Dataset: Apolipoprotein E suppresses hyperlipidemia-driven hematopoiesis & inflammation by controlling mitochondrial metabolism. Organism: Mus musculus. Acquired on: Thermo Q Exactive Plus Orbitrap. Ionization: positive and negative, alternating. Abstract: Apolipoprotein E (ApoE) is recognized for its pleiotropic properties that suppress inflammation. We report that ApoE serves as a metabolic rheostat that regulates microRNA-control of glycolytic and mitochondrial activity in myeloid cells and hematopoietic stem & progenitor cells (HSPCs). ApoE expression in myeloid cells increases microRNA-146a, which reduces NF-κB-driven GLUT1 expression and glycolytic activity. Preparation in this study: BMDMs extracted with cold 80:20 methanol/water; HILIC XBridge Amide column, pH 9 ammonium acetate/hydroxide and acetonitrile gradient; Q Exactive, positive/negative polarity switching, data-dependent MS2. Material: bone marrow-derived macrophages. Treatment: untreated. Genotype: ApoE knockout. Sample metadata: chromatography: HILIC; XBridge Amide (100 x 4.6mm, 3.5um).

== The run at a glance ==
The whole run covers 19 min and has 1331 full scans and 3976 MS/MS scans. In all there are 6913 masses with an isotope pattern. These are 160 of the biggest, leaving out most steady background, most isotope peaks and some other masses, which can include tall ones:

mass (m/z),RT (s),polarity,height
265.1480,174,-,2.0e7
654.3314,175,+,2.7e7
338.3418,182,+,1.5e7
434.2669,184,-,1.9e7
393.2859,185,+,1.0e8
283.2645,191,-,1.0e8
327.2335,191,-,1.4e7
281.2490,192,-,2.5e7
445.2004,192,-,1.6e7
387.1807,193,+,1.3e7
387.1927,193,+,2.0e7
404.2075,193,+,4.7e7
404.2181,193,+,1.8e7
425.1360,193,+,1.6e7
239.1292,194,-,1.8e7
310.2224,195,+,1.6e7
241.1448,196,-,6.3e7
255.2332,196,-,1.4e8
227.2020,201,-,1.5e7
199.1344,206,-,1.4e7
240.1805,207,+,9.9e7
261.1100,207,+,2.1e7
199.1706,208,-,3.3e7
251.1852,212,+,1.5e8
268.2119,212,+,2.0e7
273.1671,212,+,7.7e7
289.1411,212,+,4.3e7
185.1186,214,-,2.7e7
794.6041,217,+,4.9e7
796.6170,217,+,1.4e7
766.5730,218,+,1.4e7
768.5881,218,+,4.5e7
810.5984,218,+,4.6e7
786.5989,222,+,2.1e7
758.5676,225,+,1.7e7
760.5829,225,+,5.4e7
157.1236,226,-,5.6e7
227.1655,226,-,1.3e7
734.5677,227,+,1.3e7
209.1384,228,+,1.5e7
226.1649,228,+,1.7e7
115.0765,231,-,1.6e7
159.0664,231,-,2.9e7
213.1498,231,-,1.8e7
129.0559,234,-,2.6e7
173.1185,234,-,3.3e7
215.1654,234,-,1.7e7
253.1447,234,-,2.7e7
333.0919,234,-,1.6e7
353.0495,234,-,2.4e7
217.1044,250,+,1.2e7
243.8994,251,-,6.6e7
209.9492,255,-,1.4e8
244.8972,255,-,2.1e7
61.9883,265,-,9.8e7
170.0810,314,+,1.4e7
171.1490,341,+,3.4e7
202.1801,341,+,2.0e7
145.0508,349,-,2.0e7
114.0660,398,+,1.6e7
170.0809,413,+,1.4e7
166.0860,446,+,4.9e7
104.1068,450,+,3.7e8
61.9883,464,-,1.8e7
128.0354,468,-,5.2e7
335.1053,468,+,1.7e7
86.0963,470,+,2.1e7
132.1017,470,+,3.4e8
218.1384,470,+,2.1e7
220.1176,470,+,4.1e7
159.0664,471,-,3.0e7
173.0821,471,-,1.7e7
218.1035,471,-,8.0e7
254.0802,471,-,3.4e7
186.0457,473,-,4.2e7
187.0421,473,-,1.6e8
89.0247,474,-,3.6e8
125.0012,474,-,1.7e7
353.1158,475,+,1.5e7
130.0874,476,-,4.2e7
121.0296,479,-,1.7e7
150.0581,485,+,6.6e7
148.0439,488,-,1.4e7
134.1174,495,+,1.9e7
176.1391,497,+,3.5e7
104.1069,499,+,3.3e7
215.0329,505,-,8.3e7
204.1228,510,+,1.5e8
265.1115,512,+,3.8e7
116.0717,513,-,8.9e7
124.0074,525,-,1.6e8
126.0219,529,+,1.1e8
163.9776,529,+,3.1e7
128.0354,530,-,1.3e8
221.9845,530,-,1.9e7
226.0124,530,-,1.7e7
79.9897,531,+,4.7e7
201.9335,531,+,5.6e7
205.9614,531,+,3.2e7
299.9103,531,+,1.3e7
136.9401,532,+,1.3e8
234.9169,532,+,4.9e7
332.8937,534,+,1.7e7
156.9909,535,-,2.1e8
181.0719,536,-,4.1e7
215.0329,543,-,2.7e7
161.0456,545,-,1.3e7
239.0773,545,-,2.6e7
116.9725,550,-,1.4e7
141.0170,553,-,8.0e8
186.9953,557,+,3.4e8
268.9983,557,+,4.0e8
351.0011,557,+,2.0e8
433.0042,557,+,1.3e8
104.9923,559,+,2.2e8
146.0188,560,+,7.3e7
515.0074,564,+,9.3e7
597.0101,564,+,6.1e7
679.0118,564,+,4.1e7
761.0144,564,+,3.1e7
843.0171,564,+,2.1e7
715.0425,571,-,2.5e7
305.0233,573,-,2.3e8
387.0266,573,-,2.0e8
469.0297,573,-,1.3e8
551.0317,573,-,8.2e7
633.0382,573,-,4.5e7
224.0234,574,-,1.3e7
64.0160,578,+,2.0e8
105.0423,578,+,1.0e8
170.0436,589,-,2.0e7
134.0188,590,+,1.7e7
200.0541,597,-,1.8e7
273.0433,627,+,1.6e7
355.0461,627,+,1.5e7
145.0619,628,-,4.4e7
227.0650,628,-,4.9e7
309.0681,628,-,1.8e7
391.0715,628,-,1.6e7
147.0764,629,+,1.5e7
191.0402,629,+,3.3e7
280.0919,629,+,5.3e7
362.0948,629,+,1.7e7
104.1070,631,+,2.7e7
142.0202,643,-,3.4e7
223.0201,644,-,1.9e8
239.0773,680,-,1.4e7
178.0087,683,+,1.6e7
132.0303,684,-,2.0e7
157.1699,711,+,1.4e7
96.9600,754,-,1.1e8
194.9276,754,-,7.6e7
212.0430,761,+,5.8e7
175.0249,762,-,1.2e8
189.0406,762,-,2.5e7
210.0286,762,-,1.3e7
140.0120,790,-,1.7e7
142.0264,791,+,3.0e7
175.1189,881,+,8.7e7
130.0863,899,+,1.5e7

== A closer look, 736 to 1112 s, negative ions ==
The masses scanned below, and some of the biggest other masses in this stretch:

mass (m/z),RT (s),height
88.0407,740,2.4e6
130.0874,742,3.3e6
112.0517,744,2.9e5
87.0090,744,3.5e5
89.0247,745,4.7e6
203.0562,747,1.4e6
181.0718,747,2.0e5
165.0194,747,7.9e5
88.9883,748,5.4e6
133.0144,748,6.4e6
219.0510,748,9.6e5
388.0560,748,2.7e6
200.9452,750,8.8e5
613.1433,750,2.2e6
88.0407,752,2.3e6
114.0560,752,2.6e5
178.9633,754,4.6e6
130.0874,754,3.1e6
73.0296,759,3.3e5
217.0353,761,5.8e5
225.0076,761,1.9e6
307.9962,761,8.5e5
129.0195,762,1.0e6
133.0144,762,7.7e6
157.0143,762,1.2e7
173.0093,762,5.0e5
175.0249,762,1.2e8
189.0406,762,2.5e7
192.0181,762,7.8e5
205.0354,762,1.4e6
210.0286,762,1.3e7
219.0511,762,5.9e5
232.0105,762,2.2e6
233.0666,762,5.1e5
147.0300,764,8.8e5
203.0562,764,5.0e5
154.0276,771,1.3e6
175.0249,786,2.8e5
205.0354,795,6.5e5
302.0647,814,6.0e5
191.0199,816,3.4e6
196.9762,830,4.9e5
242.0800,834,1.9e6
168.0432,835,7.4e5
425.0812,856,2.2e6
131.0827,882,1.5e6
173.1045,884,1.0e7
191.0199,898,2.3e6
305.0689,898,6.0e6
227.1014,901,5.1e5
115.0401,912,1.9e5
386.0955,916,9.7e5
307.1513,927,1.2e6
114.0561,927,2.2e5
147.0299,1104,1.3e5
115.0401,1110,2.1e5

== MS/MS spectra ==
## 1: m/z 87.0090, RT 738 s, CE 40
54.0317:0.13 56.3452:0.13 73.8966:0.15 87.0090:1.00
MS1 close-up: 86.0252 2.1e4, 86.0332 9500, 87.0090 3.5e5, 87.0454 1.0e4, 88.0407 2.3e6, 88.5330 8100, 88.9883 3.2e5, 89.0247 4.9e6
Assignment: Best ion formula, uncertain: C3H3O3-. This scan alone may not settle the call.

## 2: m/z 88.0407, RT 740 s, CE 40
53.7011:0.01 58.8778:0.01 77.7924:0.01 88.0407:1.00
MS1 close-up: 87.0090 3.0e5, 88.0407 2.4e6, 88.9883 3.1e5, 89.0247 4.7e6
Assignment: Best ion formula, uncertain: C3H6NO2-. This scan alone may not settle the call.

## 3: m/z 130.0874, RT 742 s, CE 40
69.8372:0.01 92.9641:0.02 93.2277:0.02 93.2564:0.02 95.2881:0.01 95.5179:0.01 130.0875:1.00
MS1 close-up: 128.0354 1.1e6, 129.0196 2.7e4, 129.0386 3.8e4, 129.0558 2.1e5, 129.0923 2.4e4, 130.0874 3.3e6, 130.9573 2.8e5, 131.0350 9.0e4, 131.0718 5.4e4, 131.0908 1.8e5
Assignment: Ion formula C6H12NO2-; adduct and structure open. This scan alone may not settle the call.

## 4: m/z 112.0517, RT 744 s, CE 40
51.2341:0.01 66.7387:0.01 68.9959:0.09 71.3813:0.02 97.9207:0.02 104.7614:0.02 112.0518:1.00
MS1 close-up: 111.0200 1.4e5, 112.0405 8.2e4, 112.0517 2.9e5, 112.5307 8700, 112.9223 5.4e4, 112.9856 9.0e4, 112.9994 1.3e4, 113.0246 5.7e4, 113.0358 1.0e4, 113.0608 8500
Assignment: Ion formula C4H6N3O-; adduct and structure open. This scan alone may not settle the call.

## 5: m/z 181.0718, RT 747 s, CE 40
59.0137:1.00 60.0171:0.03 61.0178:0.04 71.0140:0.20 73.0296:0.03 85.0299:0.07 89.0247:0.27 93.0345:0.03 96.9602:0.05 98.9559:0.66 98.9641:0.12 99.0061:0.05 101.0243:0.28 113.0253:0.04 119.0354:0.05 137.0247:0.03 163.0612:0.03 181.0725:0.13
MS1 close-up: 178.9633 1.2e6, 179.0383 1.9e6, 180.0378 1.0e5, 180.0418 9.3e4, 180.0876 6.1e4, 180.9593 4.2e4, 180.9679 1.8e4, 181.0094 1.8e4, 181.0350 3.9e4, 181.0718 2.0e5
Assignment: [M-H]- of C6H14O6; probably Mannitol, OCC(O)C(O)C(O)C(O)CO or a near isomer. Confidence 0.81. Likely class: Organooxygen compounds.
Structure candidates for C6H14O6 [M-H]-, most likely first: Mannitol, OCC(O)C(O)C(O)C(O)CO 0.43 | something else 0.57
Peak formulas, by exact mass: 59.0137: C2H3O2- | 71.0140: C3H3O2- | 85.0299: C4H5O2- | 89.0247: C3H5O3- (C3H8O3 lost) | 101.0243: C4H5O3- | 113.0253: C5H5O3- | 119.0354: C4H7O4- (C2H6O2 lost) | 181.0725: C6H13O6- precursor

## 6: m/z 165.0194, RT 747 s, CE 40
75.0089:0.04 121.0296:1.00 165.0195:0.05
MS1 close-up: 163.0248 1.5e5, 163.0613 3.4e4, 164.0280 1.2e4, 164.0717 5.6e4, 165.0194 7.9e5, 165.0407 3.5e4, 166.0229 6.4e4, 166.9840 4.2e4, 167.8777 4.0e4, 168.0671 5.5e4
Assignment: C8H5O4-; most likely C8H6O4 as [M-H]-. No structure assigned. Confidence 0.94.
Peak formulas, by exact mass: 121.0296: C7H5O2- (CO2 lost) | 165.0195: C8H5O4- precursor

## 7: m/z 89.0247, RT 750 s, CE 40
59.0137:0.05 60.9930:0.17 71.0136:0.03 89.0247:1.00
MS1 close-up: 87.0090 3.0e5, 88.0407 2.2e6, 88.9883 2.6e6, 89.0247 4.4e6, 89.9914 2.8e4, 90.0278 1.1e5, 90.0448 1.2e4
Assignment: Ion formula C3H5O3-; adduct and structure open. Possibly formed in the source. Confidence 1.00.
Peak formulas, by exact mass: 59.0137: C2H3O2- (CH2O lost) | 60.9930: CHO3- (C2H4 lost) | 71.0136: C3H3O2- (H2O lost) | 89.0247: C3H5O3- precursor

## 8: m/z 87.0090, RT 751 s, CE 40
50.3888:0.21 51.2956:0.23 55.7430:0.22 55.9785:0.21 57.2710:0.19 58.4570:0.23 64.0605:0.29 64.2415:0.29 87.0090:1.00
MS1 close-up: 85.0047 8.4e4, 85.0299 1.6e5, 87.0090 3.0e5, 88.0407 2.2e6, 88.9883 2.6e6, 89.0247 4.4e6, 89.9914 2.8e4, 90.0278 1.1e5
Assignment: Best ion formula, uncertain: C3H3O3-. This scan alone may not settle the call. Much of the strong signal is not assigned to this ion.

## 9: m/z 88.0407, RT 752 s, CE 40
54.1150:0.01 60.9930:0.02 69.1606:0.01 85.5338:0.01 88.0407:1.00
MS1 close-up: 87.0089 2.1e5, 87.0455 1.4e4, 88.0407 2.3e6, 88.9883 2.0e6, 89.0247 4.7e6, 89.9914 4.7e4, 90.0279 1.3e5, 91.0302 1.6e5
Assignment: Best ion formula, uncertain: C3H6NO2-. This scan alone may not settle the call.

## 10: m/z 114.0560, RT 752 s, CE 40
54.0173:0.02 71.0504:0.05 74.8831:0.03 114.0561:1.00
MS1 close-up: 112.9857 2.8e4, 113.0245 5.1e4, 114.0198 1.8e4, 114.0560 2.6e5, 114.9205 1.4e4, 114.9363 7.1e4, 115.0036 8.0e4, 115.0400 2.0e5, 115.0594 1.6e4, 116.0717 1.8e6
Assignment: C5H8NO2-; most likely C5H9NO2 as [M-H]-. No structure assigned.

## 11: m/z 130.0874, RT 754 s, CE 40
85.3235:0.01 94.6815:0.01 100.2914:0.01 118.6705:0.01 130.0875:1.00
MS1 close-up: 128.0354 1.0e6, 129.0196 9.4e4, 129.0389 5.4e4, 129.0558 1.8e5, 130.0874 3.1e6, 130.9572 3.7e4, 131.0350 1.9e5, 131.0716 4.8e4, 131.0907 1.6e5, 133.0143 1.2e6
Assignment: Ion formula C6H12NO2-; adduct and structure open. This scan alone may not settle the call.

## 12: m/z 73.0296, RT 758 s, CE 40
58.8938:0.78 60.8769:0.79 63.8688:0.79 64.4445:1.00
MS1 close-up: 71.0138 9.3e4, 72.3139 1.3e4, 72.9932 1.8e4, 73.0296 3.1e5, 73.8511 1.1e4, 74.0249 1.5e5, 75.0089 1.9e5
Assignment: Ion formula C3H5O2-; adduct and structure open. Possibly formed in the source. Much of the strong signal is not assigned to this ion.

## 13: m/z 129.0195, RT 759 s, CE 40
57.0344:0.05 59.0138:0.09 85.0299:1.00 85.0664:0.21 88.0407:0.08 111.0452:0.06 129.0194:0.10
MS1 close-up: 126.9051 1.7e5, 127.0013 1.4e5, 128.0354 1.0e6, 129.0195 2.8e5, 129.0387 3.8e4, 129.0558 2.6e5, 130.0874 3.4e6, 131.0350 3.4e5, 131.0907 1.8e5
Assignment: C5H5O4-; most likely C5H6O4 as [M-H]-. No structure assigned. Confidence 0.97.
Structure candidates for C5H6O4 [M-H]-, most likely first: Itaconic acid, C=C(CC(=O)O)C(=O)O 0.20 | 3-hydroxy-4-oxopent-2-enoic acid, CC(=O)C(O)=CC(=O)O 0.04 | something else 0.76
Peak formulas, by exact mass: 57.0344: C3H5O- (C2O3 lost) | 59.0138: C2H3O2- (C3H2O2 lost) | 85.0299: C4H5O2- (CO2 lost) | 129.0194: C5H5O4- precursor

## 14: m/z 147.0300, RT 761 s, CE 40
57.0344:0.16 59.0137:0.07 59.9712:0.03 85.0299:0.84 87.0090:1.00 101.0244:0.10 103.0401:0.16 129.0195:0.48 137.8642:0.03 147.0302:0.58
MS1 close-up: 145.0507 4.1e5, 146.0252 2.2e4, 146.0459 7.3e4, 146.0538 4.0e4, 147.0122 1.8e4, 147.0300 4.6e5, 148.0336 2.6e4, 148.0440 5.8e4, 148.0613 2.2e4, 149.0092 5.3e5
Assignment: Citramalic acid, C5H8O5, [M-H]-, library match (level 2). SMILES CC(O)(CC(=O)O)C(=O)O. Class: Lipids and lipid-like molecules / Fatty Acyls.
Peak formulas, by exact mass: 57.0344: C3H5O- (C2H2O4 lost) | 59.0137: C2H3O2- acetate or sugar cross-ring ion | 85.0299: C4H5O2- (CH2O3 lost) | 87.0090: C3H3O3- (C2H4O2 lost) | 101.0244: C4H5O3- (CH2O2 lost) | 103.0401: C4H7O3- (CO2 lost) | 129.0195: C5H5O4- (H2O lost) | 147.0302: C5H7O5- precursor

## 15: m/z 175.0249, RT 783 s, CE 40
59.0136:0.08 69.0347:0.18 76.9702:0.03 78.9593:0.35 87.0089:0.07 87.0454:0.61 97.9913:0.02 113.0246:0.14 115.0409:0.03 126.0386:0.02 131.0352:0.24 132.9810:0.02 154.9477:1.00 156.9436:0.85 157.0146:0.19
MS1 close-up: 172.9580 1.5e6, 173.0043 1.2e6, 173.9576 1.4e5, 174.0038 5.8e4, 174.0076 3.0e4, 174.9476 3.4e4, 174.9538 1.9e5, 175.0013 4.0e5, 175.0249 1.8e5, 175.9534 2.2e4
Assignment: Ion formula C6H7O6-; adduct and structure open. Much of the strong signal is not assigned to this ion. The spectrum may be mixed.

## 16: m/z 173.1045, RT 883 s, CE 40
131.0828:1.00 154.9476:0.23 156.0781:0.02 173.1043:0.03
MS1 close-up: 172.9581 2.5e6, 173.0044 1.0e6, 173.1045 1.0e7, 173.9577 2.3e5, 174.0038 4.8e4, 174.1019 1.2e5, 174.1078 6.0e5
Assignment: [M-H]- of C6H14N4O2: Arginine, NC(N)=NCCCC(N)C(=O)O. Confidence 0.91. Likely class: Carboxylic acids and derivatives.
Structure candidates for C6H14N4O2 [M-H]-, most likely first: Arginine, NC(N)=NCCCC(N)C(=O)O 0.91 | something else 0.09
Peak formulas, by exact mass: 131.0828: C5H11N2O2- (CH2N2 lost) | 173.1043: C6H13N4O2- precursor

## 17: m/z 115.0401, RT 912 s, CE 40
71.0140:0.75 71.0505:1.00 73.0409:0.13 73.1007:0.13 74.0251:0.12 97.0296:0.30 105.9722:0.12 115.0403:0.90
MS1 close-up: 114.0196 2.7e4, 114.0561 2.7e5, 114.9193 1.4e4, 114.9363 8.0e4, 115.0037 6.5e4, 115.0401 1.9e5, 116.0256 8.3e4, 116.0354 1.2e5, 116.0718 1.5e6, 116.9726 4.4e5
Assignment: C5H7O3-; most likely C5H8O3 as [M-H]-. No structure assigned. Confidence 0.89. The spectrum may be mixed.
Structure candidates for C5H8O3 [M-H]-, most likely first: 5-oxopentanoate, O=CCCCC(=O)O 0.26 | something else 0.74
Peak formulas, by exact mass: 71.0140: C3H3O2- (C2H4O lost) | 71.0505: C4H7O- (CO2 lost) | 97.0296: C5H5O2- (H2O lost) | 115.0403: C5H7O3- precursor

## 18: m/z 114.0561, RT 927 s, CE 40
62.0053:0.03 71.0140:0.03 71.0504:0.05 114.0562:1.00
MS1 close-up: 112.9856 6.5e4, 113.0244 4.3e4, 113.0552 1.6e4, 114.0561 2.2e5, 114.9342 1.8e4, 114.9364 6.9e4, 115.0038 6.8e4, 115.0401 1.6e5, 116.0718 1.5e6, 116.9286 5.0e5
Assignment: C5H8NO2-; most likely C5H9NO2 as [M-H]-. No structure assigned. Confidence 0.81.
Peak formulas, by exact mass: 71.0140: C3H3O2- (C2H5N lost) | 71.0504: C4H7O- (HNCO lost) | 114.0562: C5H8NO2- precursor

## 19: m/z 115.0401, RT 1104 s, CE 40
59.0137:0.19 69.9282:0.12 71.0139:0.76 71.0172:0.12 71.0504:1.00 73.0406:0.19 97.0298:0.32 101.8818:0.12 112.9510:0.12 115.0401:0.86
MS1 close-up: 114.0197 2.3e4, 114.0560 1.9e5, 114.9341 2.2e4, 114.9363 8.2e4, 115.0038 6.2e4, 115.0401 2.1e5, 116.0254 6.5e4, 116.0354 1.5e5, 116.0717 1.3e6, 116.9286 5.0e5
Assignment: C5H7O3-; most likely C5H8O3 as [M-H]-. No structure assigned. Confidence 0.90. The spectrum may be mixed.
Structure candidates for C5H8O3 [M-H]-, most likely first: 5-oxopentanoate, O=CCCCC(=O)O 0.26 | something else 0.74
Peak formulas, by exact mass: 59.0137: C2H3O2- (C3H4O lost) | 71.0139: C3H3O2- (C2H4O lost) | 71.0504: C4H7O- (CO2 lost) | 97.0298: C5H5O2- (H2O lost) | 115.0401: C5H7O3- precursor

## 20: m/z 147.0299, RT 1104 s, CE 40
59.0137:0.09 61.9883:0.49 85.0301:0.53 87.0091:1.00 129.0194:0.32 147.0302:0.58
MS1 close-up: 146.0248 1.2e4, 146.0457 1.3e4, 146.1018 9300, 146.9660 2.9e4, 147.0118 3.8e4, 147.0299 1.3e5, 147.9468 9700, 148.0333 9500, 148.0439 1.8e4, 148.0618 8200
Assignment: Ion formula C5H7O5-; adduct and structure open. This scan alone may not settle the call. Confidence 0.98.
Peak formulas, by exact mass: 59.0137: C2H3O2- (C3H4O3 lost) | 85.0301: C4H5O2- (CH2O3 lost) | 87.0091: C3H3O3- (C2H4O2 lost) | 129.0194: C5H5O4- (H2O lost) | 147.0302: C5H7O5- precursor

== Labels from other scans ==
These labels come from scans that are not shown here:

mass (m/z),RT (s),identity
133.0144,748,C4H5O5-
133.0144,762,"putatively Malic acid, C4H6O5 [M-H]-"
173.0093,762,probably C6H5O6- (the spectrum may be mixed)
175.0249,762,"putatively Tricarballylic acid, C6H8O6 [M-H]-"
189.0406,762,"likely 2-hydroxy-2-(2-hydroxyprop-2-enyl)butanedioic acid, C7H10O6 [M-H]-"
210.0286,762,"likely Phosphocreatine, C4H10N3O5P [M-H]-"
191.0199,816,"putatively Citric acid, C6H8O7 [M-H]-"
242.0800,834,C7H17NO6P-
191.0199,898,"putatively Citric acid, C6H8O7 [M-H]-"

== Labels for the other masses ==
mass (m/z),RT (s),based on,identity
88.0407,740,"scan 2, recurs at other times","tentatively C3H6NO2- (perhaps background, or a peak's tail)"
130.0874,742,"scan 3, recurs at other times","probably C6H12NO2- (perhaps background, or a peak's tail)"
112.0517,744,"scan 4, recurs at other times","probably C4H6N3O- (perhaps background, or a peak's tail)"
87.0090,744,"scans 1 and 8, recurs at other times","tentatively C3H3O3- (perhaps background, or a peak's tail)"
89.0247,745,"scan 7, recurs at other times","C3H5O3- (perhaps background, or a peak's tail)"
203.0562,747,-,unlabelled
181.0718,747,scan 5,"likely Mannitol or an isomer, C6H14O6 [M-H]-"
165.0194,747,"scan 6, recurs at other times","probably C8H6O4 [M-H]- (perhaps background, or a peak's tail)"
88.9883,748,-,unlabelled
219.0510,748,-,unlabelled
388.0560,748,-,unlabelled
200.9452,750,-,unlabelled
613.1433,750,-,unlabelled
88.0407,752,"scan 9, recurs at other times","tentatively C3H6NO2- (perhaps background, or a peak's tail)"
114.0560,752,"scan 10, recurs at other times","probably C5H9NO2 [M-H]- (perhaps background, or a peak's tail)"
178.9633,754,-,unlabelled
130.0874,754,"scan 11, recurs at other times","probably C6H12NO2- (perhaps background, or a peak's tail)"
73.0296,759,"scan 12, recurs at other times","probably C3H5O2- (the spectrum may be mixed) (perhaps background, or a peak's tail)"
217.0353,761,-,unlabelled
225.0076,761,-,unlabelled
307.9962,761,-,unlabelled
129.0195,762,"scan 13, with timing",probably [M-H-H2O]- of the molecule that gives 147.0300 (putatively Citramalic acid)
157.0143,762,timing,probably [M-H-H2O]- of the molecule that gives 175.0249 (putatively Tricarballylic acid)
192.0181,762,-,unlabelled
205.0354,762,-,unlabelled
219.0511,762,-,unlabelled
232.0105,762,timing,probably [M+Na-2H]- of the molecule that gives 210.0286 (likely Phosphocreatine)
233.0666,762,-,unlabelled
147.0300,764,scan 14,"putatively Citramalic acid, C5H8O5 [M-H]-"
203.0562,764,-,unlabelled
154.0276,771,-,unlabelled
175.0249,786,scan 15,probably C6H7O6- (the spectrum may be mixed)
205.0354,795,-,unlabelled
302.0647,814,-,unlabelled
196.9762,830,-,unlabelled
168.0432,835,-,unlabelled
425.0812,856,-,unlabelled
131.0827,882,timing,probably an in-source fragment of the molecule that gives 173.1045 (Arginine)
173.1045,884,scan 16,"Arginine, C6H14N4O2 [M-H]-"
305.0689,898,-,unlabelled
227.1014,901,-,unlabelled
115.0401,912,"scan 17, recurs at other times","probably C5H8O3 [M-H]- (the spectrum may be mixed) (perhaps background, or a peak's tail)"
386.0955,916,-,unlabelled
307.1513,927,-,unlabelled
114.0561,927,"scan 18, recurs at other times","probably C5H9NO2 [M-H]- (perhaps background, or a peak's tail)"
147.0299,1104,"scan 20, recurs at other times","probably C5H7O5- (perhaps background, or a peak's tail)"
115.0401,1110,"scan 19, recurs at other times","probably C5H8O3 [M-H]- (the spectrum may be mixed) (perhaps background, or a peak's tail)"

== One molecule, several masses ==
- At 762 s, 2 masses probably come from one molecule, putatively Tricarballylic acid (C6H8O6): 175.0249 [M-H]- and 157.0143 [M-H-H2O]-.
- At 762 s, 2 masses probably come from one molecule, likely Phosphocreatine (C4H10N3O5P): 210.0286 [M-H]- and 232.0105 [M+Na-2H]-.
- At 764 s, 2 masses probably come from one molecule, putatively Citramalic acid (C5H8O5): 147.0300 [M-H]- and 129.0195 [M-H-H2O]-.
- At 884 s, 2 masses probably come from one molecule, Arginine (C6H14N4O2): 173.1045 [M-H]- and 131.0827 fragment.